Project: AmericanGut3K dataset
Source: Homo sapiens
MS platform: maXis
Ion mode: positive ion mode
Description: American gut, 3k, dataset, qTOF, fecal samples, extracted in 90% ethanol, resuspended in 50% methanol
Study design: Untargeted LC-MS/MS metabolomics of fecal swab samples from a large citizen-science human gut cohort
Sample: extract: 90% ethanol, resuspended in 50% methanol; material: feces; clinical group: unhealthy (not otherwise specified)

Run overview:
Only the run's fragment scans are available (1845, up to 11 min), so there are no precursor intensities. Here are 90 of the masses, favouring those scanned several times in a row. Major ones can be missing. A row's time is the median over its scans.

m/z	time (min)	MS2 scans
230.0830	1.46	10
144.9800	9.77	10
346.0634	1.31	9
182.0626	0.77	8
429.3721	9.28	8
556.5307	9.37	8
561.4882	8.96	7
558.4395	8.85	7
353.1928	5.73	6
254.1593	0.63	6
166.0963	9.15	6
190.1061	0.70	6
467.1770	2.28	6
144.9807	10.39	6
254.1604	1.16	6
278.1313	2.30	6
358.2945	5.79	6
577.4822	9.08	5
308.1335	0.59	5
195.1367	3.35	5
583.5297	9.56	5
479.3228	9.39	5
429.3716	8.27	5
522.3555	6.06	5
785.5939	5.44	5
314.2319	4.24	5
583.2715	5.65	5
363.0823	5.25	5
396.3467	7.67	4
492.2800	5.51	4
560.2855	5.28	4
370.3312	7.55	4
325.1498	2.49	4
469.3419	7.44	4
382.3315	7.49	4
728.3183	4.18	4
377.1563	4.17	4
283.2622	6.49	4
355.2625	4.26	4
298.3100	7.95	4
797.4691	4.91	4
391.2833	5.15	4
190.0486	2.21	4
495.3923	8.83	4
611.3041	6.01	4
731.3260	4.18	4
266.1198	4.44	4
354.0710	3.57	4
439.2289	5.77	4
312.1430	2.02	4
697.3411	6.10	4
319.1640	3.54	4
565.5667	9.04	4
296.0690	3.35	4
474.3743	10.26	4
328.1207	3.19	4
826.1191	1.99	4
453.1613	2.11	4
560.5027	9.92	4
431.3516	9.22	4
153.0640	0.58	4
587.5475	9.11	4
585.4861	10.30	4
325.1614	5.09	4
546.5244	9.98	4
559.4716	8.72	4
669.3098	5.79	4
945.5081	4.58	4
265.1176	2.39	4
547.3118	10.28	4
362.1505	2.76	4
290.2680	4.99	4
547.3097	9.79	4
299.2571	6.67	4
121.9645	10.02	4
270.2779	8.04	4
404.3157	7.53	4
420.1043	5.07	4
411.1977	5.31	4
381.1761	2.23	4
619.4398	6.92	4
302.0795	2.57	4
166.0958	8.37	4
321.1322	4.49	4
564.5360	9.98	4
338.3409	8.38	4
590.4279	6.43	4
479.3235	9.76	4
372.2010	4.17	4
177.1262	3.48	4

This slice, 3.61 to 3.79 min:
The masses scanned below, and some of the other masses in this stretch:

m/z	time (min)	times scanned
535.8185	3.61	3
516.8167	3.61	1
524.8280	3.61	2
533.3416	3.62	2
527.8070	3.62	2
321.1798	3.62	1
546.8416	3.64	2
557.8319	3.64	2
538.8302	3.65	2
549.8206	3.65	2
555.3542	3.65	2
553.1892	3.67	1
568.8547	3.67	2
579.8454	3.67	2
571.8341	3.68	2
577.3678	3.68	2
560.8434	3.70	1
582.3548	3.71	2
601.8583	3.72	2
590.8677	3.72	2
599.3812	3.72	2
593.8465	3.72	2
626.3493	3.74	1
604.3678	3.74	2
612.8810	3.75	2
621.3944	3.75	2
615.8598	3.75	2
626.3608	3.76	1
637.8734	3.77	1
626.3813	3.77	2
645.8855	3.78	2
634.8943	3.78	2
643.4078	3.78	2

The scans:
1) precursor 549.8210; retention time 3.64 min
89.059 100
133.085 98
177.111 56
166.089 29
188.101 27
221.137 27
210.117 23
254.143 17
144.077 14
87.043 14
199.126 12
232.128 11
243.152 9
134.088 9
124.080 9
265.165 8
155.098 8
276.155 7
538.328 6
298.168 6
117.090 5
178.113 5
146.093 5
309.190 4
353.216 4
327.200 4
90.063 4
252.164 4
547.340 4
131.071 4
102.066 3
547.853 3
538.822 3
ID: Fragments with one fitting formula: 89.059 C4H9O2+, 87.043 C4H7O2+. Possible markers: 89.059 (polyethylene glycol unit).

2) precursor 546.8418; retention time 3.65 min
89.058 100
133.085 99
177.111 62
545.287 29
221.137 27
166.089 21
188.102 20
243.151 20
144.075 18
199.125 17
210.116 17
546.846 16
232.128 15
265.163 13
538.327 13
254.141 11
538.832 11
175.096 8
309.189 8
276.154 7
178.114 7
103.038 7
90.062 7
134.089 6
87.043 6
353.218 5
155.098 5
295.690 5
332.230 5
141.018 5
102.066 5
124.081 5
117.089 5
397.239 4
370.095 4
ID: Fragments with one fitting formula: 103.038 C4H7O3+, 89.058 C4H9O2+, 87.043 C4H7O2+. Possible markers: 89.058 (polyethylene glycol unit).

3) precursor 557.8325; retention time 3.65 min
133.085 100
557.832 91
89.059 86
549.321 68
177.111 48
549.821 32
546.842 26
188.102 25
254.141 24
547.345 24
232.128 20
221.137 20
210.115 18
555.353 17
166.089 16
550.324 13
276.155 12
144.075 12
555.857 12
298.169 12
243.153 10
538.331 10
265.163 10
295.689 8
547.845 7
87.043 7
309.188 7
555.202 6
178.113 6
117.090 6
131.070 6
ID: Fragments with one fitting formula: 89.059 C4H9O2+, 87.043 C4H7O2+. Possible markers: 89.059 (polyethylene glycol unit).

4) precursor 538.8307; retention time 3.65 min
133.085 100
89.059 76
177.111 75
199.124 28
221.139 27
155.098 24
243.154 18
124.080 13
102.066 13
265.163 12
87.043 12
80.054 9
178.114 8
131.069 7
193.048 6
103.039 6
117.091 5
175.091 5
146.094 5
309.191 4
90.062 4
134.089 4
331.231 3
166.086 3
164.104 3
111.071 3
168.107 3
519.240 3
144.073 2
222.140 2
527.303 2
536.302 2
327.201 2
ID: Fragments with one fitting formula: 117.091 C6H13O2+, 89.059 C4H9O2+, 87.043 C4H7O2+. Possible markers: 89.059 (polyethylene glycol unit).

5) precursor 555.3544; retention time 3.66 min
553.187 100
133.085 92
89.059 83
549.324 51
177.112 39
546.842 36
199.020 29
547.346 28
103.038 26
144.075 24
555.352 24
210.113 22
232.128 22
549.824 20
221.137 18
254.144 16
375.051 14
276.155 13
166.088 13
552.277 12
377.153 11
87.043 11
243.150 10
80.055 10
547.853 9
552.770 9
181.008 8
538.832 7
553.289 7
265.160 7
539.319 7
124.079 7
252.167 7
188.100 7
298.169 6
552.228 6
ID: Best ion formula, uncertain: C30H51O9+. This scan alone may not settle the call. (p = 0.76).
Annotated peaks:
  555.352 = precursor
  539.319 = C29H47O9+ loss of CH4
  265.160 = C12H25O6+
  221.137 = C10H21O5+
  199.020 = C8H7O6+
  177.112 = C8H17O4+
  133.085 = C6H13O3+
  103.038 = C4H7O3+
  89.059 = C4H9O2+
  87.043 = C4H7O2+

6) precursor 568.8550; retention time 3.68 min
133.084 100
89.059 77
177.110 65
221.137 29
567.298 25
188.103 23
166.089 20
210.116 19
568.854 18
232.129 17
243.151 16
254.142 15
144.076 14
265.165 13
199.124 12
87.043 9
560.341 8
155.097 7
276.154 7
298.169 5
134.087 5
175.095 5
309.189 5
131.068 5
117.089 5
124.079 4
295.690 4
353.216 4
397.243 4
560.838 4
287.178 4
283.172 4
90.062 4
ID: Fragments with one fitting formula: 89.059 C4H9O2+, 87.043 C4H7O2+. Possible markers: 89.059 (polyethylene glycol unit).

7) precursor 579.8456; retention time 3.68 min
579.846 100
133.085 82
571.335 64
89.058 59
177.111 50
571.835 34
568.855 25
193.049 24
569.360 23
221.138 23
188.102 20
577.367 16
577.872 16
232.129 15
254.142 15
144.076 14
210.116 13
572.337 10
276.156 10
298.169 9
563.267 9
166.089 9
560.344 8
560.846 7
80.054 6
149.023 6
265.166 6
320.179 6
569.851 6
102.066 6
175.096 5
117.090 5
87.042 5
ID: Fragments with one fitting formula: 89.058 C4H9O2+, 87.042 C4H7O2+. Possible markers: 89.058 (polyethylene glycol unit).

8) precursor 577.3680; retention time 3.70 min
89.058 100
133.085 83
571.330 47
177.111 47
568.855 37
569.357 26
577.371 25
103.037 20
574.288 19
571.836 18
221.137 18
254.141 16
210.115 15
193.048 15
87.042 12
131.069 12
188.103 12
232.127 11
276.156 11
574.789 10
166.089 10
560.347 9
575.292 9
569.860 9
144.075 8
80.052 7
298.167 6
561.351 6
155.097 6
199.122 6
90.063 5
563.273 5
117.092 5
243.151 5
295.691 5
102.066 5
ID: Fragments with one fitting formula: 103.037 C4H7O3+, 89.058 C4H9O2+. Possible markers: 89.058 (polyethylene glycol unit).

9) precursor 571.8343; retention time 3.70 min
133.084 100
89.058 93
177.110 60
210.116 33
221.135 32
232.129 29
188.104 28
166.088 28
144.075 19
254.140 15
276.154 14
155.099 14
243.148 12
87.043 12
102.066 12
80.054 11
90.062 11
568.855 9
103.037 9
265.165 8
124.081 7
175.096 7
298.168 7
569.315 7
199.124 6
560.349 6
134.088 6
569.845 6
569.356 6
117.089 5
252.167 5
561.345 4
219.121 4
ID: Fragments with one fitting formula: 103.037 C4H7O3+, 89.058 C4H9O2+, 87.043 C4H7O2+. Possible markers: 89.058 (polyethylene glycol unit).

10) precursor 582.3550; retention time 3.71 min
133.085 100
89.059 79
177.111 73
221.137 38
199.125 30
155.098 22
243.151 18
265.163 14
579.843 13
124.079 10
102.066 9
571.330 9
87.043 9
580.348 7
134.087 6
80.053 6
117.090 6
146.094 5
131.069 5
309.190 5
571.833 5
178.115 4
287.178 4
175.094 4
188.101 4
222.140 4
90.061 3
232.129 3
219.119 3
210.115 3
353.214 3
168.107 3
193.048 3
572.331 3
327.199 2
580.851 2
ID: Best ion formula, uncertain: C38H48NO4+. This ion alone may not settle the call. (p = 0.73).
Annotated peaks:
  287.178 = C22H23+
  175.094 = C8H15O4+
  131.069 = C6H11O3+
  117.090 = C6H13O2+
  87.043 = C4H7O2+

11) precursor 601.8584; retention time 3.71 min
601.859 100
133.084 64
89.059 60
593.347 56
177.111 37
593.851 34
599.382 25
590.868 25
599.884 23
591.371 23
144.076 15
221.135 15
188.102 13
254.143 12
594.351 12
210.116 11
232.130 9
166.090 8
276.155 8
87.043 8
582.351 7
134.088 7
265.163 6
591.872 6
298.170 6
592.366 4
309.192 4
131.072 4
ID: Fragments with one fitting formula: 89.059 C4H9O2+, 87.043 C4H7O2+. Possible markers: 89.059 (polyethylene glycol unit).

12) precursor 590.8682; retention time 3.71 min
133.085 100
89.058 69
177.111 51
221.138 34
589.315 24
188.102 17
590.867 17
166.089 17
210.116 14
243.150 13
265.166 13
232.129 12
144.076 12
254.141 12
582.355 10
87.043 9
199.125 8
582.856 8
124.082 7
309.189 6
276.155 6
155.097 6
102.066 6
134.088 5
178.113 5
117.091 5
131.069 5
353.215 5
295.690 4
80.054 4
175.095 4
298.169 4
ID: Fragments with one fitting formula: 89.058 C4H9O2+, 87.043 C4H7O2+. Possible markers: 89.058 (polyethylene glycol unit).

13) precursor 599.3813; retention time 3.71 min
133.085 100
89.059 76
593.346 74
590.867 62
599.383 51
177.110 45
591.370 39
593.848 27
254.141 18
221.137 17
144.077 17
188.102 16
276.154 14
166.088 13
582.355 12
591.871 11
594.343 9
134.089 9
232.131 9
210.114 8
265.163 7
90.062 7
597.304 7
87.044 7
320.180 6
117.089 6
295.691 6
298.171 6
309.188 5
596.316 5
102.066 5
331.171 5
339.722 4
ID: Losses from the precursor: NH3 to 582.355. Fragments with one fitting formula: 89.059 C4H9O2+, 87.044 C4H7O2+. Possible markers: 89.059 (polyethylene glycol unit).

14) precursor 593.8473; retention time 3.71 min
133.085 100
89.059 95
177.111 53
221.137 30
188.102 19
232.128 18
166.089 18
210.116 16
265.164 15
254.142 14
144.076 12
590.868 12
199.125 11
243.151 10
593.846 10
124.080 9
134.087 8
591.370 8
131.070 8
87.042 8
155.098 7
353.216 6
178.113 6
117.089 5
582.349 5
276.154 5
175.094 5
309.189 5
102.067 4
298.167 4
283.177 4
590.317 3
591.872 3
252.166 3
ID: Fragments with one fitting formula: 89.059 C4H9O2+, 87.042 C4H7O2+. Possible markers: 89.059 (polyethylene glycol unit).

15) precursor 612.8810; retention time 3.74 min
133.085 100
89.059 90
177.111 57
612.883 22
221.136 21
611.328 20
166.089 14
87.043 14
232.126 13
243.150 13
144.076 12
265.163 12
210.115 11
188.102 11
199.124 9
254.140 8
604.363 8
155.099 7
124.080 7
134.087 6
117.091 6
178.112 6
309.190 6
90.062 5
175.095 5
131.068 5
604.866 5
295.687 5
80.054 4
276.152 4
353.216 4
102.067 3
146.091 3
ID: Fragments with one fitting formula: 89.059 C4H9O2+, 87.043 C4H7O2+. Possible markers: 89.059 (polyethylene glycol unit).

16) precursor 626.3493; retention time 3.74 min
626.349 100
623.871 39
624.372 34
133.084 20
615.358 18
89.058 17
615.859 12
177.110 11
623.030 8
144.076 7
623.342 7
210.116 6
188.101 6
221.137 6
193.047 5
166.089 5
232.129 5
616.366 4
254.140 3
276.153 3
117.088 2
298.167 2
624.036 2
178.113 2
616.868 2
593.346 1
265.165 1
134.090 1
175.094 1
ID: Best ion formula, uncertain: C30H53NNaO11+. This ion alone may not settle the call.

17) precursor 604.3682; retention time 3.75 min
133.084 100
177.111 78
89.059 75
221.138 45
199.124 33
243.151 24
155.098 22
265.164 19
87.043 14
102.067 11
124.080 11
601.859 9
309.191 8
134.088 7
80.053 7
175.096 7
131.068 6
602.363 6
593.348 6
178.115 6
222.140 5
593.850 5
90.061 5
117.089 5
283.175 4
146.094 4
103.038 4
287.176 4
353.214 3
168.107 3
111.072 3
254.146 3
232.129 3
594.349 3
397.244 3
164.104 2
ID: Best ion formula, uncertain: C30H54NO11+. This scan alone may not settle the call. (p = 0.81).
Annotated peaks:
  265.164 = C12H25O6+
  221.138 = C10H21O5+
  177.111 = C8H17O4+
  175.096 = C8H15O4+
  146.094 = C10H12N+
  133.084 = C6H13O3+
  131.068 = C6H11O3+
  117.089 = C6H13O2+
  103.038 = C4H7O3+
  89.059 = C4H9O2+
  87.043 = C4H7O2+

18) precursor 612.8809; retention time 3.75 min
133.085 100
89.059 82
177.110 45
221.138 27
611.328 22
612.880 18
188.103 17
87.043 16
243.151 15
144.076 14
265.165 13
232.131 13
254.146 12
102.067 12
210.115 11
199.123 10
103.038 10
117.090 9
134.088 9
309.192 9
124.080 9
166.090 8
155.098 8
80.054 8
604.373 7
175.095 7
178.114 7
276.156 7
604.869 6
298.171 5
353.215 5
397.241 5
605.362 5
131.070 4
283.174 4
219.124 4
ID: Fragments with one fitting formula: 103.038 C4H7O3+, 89.059 C4H9O2+, 87.043 C4H7O2+. Possible markers: 89.059 (polyethylene glycol unit).

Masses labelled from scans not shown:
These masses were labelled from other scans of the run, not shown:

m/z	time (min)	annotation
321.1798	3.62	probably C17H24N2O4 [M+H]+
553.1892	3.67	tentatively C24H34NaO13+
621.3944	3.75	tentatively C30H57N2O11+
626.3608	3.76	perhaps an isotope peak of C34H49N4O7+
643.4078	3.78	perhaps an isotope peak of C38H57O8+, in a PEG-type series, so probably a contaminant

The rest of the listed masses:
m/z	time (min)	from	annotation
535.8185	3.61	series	likely a PEG-type polymer or detergent, in a series with steps of C2H4O
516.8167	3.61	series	likely a PEG-type polymer or detergent, in a series with steps of C2H4O
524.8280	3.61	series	likely a PEG-type polymer or detergent, in a series with steps of C2H4O
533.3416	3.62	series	likely a PEG-type polymer or detergent, in a series with steps of C2H4O
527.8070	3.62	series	likely a PEG-type polymer or detergent, in a series with steps of C2H4O
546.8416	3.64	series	likely a PEG-type polymer or detergent, in a series with steps of C2H4O
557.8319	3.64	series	likely a PEG-type polymer or detergent, in a series with steps of C2H4O
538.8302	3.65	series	likely a PEG-type polymer or detergent, in a series with steps of C2H4O
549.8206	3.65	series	likely a PEG-type polymer or detergent, in a series with steps of C2H4O
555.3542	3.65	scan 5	tentatively C30H51O9+, in a PEG-type series, so probably a contaminant
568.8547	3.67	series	likely a PEG-type polymer or detergent, in a series with steps of C2H4O
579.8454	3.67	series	likely a PEG-type polymer or detergent, in a series with steps of C2H4O
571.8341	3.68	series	likely a PEG-type polymer or detergent, in a series with steps of C2H4O
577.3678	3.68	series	likely a PEG-type polymer or detergent, in a series with steps of C2H4O
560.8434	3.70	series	likely a PEG-type polymer or detergent, in a series with steps of C2H4O
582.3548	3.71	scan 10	tentatively C38H48NO4+, in a PEG-type series, so probably a contaminant
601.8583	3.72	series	likely a PEG-type polymer or detergent, in a series with steps of C2H4O
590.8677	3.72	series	likely a PEG-type polymer or detergent, in a series with steps of C2H4O
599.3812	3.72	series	likely a PEG-type polymer or detergent, in a series with steps of C2H4O
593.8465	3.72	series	likely a PEG-type polymer or detergent, in a series with steps of C2H4O
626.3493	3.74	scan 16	tentatively C30H53NNaO11+
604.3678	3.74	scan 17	tentatively C30H54NO11+, in a PEG-type series, so probably a contaminant
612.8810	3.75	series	likely a PEG-type polymer or detergent, in a series with steps of C2H4O
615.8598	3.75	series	likely a PEG-type polymer or detergent, in a series with steps of C2H4O
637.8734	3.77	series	likely a PEG-type polymer or detergent, in a series with steps of C2H4O
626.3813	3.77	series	likely a PEG-type polymer or detergent, in a series with steps of C2H4O
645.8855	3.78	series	likely a PEG-type polymer or detergent, in a series with steps of C2H4O
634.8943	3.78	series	likely a PEG-type polymer or detergent, in a series with steps of C2H4O